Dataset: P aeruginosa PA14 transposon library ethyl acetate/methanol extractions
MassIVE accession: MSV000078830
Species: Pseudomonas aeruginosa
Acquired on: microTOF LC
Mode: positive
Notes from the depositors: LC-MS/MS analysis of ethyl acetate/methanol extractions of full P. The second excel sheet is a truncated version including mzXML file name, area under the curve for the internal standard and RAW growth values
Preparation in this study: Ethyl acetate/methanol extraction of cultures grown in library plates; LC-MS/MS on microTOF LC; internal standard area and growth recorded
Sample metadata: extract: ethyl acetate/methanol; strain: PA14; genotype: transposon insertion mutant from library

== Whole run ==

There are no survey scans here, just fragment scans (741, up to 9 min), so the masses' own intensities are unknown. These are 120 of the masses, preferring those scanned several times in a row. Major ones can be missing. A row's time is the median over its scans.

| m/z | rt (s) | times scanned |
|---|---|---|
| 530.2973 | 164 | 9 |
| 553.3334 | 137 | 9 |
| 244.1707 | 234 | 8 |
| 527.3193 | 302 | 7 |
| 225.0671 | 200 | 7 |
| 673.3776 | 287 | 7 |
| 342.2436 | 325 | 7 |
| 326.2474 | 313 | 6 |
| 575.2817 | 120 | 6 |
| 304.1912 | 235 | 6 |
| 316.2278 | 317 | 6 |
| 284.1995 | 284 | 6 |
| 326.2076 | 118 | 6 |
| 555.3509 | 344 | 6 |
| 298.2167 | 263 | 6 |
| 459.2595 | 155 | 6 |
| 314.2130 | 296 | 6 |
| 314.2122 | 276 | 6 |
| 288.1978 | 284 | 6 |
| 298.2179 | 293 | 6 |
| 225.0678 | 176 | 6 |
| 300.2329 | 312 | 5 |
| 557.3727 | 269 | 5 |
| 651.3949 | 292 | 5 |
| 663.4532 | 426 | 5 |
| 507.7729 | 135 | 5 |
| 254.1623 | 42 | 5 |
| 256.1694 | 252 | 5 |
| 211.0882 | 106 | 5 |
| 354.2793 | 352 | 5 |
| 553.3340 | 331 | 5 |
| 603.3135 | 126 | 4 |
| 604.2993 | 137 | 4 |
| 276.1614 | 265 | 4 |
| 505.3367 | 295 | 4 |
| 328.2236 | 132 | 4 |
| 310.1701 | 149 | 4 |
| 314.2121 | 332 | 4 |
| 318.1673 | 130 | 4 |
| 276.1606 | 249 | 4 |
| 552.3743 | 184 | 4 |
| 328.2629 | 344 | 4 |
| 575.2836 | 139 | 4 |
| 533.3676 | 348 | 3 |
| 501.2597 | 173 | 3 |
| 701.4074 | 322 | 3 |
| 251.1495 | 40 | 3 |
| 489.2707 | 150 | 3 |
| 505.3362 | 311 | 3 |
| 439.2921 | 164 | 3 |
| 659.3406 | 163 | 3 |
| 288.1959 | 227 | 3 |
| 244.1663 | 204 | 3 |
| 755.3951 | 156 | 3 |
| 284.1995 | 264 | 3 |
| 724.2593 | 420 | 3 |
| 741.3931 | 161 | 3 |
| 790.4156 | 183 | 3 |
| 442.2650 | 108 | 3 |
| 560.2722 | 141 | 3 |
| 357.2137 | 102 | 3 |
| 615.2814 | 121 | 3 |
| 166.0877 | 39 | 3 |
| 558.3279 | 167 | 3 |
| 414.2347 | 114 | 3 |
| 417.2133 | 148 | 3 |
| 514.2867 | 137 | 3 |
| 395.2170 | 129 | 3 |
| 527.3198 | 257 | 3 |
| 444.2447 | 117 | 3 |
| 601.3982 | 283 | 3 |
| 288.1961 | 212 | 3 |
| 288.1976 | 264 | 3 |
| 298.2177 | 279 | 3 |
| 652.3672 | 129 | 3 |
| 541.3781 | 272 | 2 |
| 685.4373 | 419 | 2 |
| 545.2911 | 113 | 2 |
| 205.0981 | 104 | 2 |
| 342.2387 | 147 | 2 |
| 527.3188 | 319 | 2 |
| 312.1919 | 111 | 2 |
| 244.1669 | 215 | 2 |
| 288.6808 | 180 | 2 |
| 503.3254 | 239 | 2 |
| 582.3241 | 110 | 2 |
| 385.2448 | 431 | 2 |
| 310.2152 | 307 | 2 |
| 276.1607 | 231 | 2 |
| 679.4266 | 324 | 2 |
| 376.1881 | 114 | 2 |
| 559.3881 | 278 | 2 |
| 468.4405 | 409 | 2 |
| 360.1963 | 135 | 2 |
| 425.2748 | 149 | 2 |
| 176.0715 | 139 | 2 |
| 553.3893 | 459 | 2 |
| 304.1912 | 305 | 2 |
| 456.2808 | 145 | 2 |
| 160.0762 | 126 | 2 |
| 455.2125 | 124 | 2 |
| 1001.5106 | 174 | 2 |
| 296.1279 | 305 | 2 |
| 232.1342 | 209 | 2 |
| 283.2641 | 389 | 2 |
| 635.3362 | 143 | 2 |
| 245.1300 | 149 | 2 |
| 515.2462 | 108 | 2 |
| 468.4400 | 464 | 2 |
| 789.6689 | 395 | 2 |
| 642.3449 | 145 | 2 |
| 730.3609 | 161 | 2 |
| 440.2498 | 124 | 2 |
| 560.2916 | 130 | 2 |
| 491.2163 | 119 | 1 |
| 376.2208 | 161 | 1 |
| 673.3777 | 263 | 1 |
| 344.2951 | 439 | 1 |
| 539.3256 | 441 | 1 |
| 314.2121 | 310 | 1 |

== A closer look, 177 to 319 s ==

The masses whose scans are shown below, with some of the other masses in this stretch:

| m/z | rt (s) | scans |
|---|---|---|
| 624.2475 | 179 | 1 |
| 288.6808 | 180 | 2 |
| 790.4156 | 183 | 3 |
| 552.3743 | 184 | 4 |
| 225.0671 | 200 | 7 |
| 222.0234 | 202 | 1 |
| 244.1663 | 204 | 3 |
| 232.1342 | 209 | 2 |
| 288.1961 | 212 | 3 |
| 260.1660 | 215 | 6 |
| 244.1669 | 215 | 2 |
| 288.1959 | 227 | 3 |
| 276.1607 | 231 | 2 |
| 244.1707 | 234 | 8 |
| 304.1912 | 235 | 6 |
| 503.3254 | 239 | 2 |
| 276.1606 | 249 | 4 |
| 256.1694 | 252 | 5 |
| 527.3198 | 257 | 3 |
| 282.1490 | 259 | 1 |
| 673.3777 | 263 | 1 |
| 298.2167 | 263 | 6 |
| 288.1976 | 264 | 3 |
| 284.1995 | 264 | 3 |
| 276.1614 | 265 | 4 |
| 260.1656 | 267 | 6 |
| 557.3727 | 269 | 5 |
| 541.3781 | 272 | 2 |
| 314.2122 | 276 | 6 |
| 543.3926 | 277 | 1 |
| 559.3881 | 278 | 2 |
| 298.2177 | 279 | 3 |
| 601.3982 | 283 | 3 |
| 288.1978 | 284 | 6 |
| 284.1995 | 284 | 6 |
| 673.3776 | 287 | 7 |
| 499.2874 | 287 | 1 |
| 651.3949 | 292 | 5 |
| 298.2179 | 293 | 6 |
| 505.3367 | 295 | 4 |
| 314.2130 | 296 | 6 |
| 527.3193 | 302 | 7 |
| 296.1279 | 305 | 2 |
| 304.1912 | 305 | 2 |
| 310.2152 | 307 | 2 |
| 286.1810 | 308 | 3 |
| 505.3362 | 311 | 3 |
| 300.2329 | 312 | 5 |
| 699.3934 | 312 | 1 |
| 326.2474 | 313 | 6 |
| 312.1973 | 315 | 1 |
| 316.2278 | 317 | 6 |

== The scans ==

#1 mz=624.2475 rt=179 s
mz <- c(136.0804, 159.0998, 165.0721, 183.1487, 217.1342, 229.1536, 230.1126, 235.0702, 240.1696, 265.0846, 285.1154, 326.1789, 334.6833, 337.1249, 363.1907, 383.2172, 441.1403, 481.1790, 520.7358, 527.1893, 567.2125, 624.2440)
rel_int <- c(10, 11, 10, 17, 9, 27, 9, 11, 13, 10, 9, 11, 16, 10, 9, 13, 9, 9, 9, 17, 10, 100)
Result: Ion C29H39N5NaO7S+, likely [M+Na]+ of C29H39N5O7S; structure open. Another ion of the same compound would help confirm this.
Peak formulas, by exact mass:
136.0804 C5H14NOS+
217.1342 C13H17N2O+
567.2125 C28H36N2NaO7S+
624.2440 C29H39N5NaO7S+ (precursor)

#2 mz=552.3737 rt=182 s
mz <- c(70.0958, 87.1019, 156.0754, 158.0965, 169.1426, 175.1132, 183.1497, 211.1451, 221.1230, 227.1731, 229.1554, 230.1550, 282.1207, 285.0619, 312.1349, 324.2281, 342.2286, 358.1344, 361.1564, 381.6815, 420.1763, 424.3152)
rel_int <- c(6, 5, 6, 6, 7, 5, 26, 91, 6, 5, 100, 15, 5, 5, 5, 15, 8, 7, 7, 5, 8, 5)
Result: Ion C28H50N5O6+, likely [M+H]+ of C28H49N5O6; structure open. A better scan would help confirm this.
Ranked candidates for C28H49N5O6 [M+H]+:
CCC(C)C(N)C(=O)N1CCCC1C(=O)NC(C(=O)N1CCCC1C(=O)NC(C(=O)O)C(C)CC)C(C)CC (in silico) 11%
CC(C)CC(N)C(=O)N1CCCC1C(=O)NC(CC(C)C)C(=O)N1CCCC1C(=O)NC(CC(C)C)C(=O)O 4%
not listed 85%
Peak formulas, by exact mass:
156.0754 C6H10N3O2+
158.0965 C11H12N+
175.1132 C12H15O+
183.1497 C10H19N2O+
211.1451 C11H19N2O2+
221.1230 C7H17N4O4+
227.1731 C12H23N2O2+
229.1554 C11H21N2O3+
230.1550 C15H20NO+
324.2281 C17H30N3O3+
342.2286 C18H32NO5+

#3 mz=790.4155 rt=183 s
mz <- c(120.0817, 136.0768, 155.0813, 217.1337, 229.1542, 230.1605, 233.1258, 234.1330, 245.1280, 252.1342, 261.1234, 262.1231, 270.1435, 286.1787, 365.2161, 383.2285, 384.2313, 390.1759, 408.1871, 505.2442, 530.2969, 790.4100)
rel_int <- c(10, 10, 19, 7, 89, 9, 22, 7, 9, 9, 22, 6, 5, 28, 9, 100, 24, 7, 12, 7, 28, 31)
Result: Ion C41H56N7O9+, likely [M+H]+ of C41H55N7O9; structure open. A better scan would help confirm this.
Ranked candidates for C41H55N7O9 [M+H]+:
CCC(C)C(NC(=O)C1CCCN1C(=O)CNC(=O)C1CCCN1C(=O)C(Cc1ccccc1)NC(=O)C1CCCN1C(=O)C(N)Cc1ccc(O)cc1)C(=O)O 44%
not listed 56%
Peak formulas, by exact mass:
120.0817 C8H10N+
136.0768 C8H10NO+
155.0813 C7H11N2O2+
217.1337 C13H17N2O+
229.1542 C11H21N2O3+
245.1280 C14H17N2O2+
252.1342 C12H18N3O3+
261.1234 C14H17N2O3+
790.4100 C41H56N7O9+ (precursor)

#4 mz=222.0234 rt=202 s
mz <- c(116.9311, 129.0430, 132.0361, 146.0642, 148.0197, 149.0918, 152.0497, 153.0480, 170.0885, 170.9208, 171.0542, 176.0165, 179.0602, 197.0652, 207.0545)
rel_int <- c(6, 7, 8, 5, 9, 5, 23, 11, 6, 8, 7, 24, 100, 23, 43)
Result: Likely calcium adduct ion: CaC9H12NOS+.

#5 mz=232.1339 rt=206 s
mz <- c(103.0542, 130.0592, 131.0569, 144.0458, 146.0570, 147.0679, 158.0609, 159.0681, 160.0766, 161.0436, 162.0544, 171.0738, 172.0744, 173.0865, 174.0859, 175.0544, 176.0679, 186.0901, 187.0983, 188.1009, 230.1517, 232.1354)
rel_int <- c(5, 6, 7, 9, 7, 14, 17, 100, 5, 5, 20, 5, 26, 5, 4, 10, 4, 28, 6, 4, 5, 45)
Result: [M+H]+ of C14H17NO2; best candidate, uncertain: 1-hydroxy-2-pentylquinolin-4-one, CCCCCc1cc(=O)c2ccccc2n1O. Likely class: Quinolines and derivatives.
Ranked candidates for C14H17NO2 [M+H]+:
1-hydroxy-2-pentylquinolin-4-one, CCCCCc1cc(=O)c2ccccc2n1O 56%
not listed 44%
Peak formulas, by exact mass:
103.0542 C8H7+
144.0458 C9H6NO+
158.0609 C10H8NO+
160.0766 C10H10NO+
162.0544 C9H8NO2+
172.0744 C11H10NO+
186.0901 C12H12NO+
232.1354 C14H18NO2+ (precursor)

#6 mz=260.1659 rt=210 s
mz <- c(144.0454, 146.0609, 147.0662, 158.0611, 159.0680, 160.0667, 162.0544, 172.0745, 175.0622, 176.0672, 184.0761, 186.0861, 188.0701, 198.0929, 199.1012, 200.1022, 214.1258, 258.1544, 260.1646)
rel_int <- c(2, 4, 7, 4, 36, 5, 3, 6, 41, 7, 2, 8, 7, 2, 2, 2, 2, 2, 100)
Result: Likely calcium adduct ion: CaC15H26N+.

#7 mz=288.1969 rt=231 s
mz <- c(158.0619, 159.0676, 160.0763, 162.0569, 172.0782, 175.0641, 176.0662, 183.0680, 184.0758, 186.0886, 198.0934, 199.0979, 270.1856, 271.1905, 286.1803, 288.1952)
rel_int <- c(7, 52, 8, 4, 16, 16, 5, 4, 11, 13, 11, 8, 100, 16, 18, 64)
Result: Best ion formula, uncertain: C18H26NO2+. A better scan would help confirm this.
Peak formulas, by exact mass:
160.0763 C10H10NO+
270.1856 C18H24NO+
288.1952 C18H26NO2+ (precursor)

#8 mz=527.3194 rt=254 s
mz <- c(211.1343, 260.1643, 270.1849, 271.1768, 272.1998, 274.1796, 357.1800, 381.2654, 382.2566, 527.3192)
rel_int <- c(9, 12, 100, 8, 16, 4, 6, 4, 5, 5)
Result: Tentatively Rha-C10-C10, CCCCCCCC(CC(=O)O)OC(=O)CC(CCCCCCC)OC1OC(C)C(O)C(O)C1O or a related isomer (C26H48O9, [M+Na]+). A better scan would help confirm this.
Peak formulas, by exact mass:
211.1343 C12H19O3+
527.3192 C26H48NaO9+ (precursor)

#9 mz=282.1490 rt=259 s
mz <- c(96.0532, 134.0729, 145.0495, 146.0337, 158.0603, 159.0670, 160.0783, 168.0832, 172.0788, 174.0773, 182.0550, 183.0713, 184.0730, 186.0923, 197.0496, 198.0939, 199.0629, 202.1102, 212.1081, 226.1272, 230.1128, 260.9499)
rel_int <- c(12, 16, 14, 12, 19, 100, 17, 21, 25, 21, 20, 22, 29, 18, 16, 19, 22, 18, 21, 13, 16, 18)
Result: Best ion formula, uncertain: C16H21NNaO2+. Another ion of the same compound would help confirm this. Some main peaks are unassigned, so the spectrum may be mixed.

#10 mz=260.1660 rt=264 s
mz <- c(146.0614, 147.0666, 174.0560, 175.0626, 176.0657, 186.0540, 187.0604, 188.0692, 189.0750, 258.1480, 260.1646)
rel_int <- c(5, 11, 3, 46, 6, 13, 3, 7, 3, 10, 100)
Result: Ion C16H22NO2+, likely [M+H]+ of C16H21NO2; structure open.
Ranked candidates for C16H21NO2 [M+H]+:
2-heptyl-3-hydroxy-4(1H)-Quinolone, CCCCCCCc1nc2ccccc2c(O)c1O 39%
not listed 61%
Peak formulas, by exact mass:
146.0614 C9H8NO+
174.0560 C10H8NO2+
188.0692 C11H10NO2+
260.1646 C16H22NO2+ (precursor)

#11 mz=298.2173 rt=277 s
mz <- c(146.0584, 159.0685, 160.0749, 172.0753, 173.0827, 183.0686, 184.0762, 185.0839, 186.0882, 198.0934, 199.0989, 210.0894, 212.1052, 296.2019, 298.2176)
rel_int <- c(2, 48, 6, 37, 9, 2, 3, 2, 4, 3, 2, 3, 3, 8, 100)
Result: Tentatively CCCCCCCCC=CCc1cc(=O)c2ccccc2[nH]1 or a related isomer (C20H27NO, [M+H]+).
Peak formulas, by exact mass:
146.0584 C9H8NO+
172.0753 C11H10NO+
184.0762 C12H10NO+
198.0934 C13H12NO+
212.1052 C14H14NO+
298.2176 C20H28NO+ (precursor)

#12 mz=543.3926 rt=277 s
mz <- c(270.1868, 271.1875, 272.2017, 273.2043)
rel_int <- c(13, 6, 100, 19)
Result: Best ion formula, uncertain: C36H51N2O2+.
Peak formulas, by exact mass:
270.1868 C18H24NO+
272.2017 C18H26NO+

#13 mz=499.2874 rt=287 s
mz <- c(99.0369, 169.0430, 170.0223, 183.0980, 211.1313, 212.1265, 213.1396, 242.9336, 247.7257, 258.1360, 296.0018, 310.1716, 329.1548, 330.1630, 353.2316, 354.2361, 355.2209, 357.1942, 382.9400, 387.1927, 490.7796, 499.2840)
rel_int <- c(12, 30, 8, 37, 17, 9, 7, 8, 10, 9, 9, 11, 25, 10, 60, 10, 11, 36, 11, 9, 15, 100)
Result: Best ion formula, uncertain: C24H44NaO9+.
Peak formulas, by exact mass:
183.0980 C8H16NaO3+
329.1548 C14H26NaO7+
357.1942 C18H29O7+
499.2840 C24H44NaO9+ (precursor)

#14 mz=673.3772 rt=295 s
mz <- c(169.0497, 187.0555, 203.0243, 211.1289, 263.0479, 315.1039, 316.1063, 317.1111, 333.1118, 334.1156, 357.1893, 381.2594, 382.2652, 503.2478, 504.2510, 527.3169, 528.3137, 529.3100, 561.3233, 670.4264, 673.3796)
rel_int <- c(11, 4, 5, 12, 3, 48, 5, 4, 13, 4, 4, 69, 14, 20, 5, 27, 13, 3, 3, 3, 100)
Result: Tentatively Rha-Rha-C10-C10, CCCCCCCC(CC(=O)O)OC(=O)CC(CCCCCCC)OC1OC(C)C(O)C(O)C1OC1OC(C)C(O)C(O)C1O or a related isomer (C32H58O13, [M+Na]+).
Peak formulas, by exact mass:
169.0497 C8H9O4+
211.1289 C10H20NaO3+
527.3169 C26H48NaO9+
673.3796 C32H58NaO13+ (precursor)

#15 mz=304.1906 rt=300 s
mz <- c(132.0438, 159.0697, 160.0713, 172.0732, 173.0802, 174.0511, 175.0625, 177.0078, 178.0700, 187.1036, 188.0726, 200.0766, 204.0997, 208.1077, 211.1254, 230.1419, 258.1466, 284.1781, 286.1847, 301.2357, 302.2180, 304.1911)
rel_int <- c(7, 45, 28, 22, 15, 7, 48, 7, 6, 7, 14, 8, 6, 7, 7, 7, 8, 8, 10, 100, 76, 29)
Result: The ion is C18H26NO3+. Some main peaks are unassigned, so the spectrum may be mixed.

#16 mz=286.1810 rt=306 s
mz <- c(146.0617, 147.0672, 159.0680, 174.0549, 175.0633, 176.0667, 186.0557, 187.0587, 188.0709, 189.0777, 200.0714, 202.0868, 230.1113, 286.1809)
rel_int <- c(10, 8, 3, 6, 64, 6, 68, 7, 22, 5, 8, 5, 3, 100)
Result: Likely calcium adduct ion: CaC15H29NNa+.

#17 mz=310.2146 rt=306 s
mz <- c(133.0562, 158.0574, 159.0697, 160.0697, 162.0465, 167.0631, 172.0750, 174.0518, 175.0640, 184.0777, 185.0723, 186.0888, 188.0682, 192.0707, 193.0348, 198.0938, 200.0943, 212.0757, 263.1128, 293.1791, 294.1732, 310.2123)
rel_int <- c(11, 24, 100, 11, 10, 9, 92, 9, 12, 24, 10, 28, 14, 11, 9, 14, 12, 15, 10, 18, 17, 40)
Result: Best ion formula, uncertain: C21H28NO+. A better scan would help confirm this.
Peak formulas, by exact mass:
172.0750 C11H10NO+
184.0777 C12H10NO+

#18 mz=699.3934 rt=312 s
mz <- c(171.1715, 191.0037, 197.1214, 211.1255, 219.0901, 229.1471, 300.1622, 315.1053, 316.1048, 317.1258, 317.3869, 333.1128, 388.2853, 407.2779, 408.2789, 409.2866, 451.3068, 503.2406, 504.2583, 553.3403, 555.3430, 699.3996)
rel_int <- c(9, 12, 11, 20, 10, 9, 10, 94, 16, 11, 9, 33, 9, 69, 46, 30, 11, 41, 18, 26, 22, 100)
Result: Ion C34H60NaO13+, likely [M+Na]+ of C34H60O13; structure open.
Ranked candidates for C34H60O13 [M+Na]+:
CCCCCCCC=CC(CC(=O)O)OC(=O)CC(CCCCCCC)OC1OC(C)C(O)C(O)C1OC1OC(C)C(O)C(O)C1O (in silico) 12%
not listed 88%
Peak formulas, by exact mass:
317.1258 C14H21O8+
503.2406 C22H40NaO11+
555.3430 C26H51O12+
699.3996 C34H60NaO13+ (precursor)

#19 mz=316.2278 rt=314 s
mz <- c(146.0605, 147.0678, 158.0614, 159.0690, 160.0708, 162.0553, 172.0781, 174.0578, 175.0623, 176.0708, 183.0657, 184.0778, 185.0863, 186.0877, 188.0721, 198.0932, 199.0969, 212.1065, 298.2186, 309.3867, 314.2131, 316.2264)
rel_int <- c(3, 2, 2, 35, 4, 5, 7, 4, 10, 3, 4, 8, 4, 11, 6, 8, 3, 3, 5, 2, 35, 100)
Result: Ion C20H30NO2+, likely [M+H]+ of C20H29NO2; structure open.

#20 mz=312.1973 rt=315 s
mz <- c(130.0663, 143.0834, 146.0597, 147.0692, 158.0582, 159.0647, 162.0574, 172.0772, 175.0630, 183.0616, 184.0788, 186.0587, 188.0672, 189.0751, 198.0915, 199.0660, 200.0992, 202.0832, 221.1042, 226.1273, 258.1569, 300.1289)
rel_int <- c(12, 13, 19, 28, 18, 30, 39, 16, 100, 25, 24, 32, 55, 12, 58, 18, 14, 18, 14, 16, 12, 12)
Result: Best ion formula, uncertain: C20H26NO2+. Some main peaks are unassigned, so the spectrum may be mixed.

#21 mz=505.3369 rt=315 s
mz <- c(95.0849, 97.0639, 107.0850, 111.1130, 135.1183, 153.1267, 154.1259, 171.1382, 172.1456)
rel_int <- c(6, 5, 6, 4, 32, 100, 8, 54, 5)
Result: Likely Rha-C10-C10, CCCCCCCC(CC(=O)O)OC(=O)CC(CCCCCCC)OC1OC(C)C(O)C(O)C1O or a close isomer (C26H48O9, [M+H]+). Likely class: Fatty Acyls.
Peak formulas, by exact mass:
95.0849 C7H11+
97.0639 C6H9O+
107.0850 C8H11+
135.1183 C10H15+
153.1267 C10H17O+
171.1382 C10H19O2+

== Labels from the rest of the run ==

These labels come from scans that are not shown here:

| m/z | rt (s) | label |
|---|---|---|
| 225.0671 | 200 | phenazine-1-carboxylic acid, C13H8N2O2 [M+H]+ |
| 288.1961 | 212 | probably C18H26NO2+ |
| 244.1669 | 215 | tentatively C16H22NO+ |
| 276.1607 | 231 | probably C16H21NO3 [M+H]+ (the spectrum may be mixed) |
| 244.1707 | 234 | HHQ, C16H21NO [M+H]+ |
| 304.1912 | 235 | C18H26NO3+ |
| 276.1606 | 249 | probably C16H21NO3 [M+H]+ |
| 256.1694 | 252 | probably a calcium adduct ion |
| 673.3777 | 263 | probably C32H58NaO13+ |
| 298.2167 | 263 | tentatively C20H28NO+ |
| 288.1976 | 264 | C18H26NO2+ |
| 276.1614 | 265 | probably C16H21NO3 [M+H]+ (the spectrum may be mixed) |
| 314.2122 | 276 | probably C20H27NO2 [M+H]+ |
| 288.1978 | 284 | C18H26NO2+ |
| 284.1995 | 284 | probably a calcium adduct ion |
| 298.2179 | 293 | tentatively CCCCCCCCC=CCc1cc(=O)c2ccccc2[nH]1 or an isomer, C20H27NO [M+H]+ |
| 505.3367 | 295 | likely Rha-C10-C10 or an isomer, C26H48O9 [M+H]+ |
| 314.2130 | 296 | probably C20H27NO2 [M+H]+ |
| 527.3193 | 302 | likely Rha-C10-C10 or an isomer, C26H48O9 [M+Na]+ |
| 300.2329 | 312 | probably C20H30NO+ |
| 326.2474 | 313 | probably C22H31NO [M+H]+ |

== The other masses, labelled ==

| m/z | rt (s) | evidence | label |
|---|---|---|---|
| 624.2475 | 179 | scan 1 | probably C29H39N5O7S [M+Na]+ |
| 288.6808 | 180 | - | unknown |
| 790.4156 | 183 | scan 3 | probably C41H55N7O9 [M+H]+ |
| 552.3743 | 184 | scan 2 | probably C28H49N5O6 [M+H]+ |
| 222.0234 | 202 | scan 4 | probably a calcium adduct ion |
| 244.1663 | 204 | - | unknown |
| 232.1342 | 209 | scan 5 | tentatively 1-hydroxy-2-pentylquinolin-4-one, C14H17NO2 [M+H]+ |
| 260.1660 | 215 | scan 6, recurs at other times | probably a calcium adduct ion (perhaps background, or a peak's tail) |
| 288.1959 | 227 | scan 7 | tentatively C18H26NO2+ |
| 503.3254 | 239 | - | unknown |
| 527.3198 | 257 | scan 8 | tentatively Rha-C10-C10 or an isomer, C26H48O9 [M+Na]+ |
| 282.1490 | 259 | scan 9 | tentatively C16H21NNaO2+ (the spectrum may be mixed) |
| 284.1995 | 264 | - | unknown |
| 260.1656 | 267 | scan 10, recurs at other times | probably C16H21NO2 [M+H]+ (perhaps background, or a peak's tail) |
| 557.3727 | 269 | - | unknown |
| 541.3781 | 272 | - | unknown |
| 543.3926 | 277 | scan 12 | tentatively C36H51N2O2+ |
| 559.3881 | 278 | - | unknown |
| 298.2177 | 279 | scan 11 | tentatively CCCCCCCCC=CCc1cc(=O)c2ccccc2[nH]1 or an isomer, C20H27NO [M+H]+ |
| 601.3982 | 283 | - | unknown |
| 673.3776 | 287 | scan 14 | tentatively Rha-Rha-C10-C10 or an isomer, C32H58O13 [M+Na]+ |
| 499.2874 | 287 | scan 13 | tentatively C24H44NaO9+ |
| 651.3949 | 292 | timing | probably [M+H]+ of the molecule that gives 673.3776 (tentatively Rha-Rha-C10-C10 or an isomer) |
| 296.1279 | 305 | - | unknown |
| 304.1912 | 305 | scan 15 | probably C18H26NO3+ (the spectrum may be mixed) |
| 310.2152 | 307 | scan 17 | tentatively C21H28NO+ |
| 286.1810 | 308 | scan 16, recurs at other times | probably a calcium adduct ion (perhaps background, or a peak's tail) |
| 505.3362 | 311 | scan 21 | likely Rha-C10-C10 or an isomer, C26H48O9 [M+H]+ |
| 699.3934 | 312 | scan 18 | probably C34H60O13 [M+Na]+ |
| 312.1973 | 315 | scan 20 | tentatively C20H26NO2+ (the spectrum may be mixed) |
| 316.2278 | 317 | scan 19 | probably C20H29NO2 [M+H]+ |

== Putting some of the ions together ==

- At 287 s, 2 masses probably come from one molecule, tentatively Rha-Rha-C10-C10 or an isomer (C32H58O13): 673.3776 [M+Na]+ and 651.3949 [M+H]+.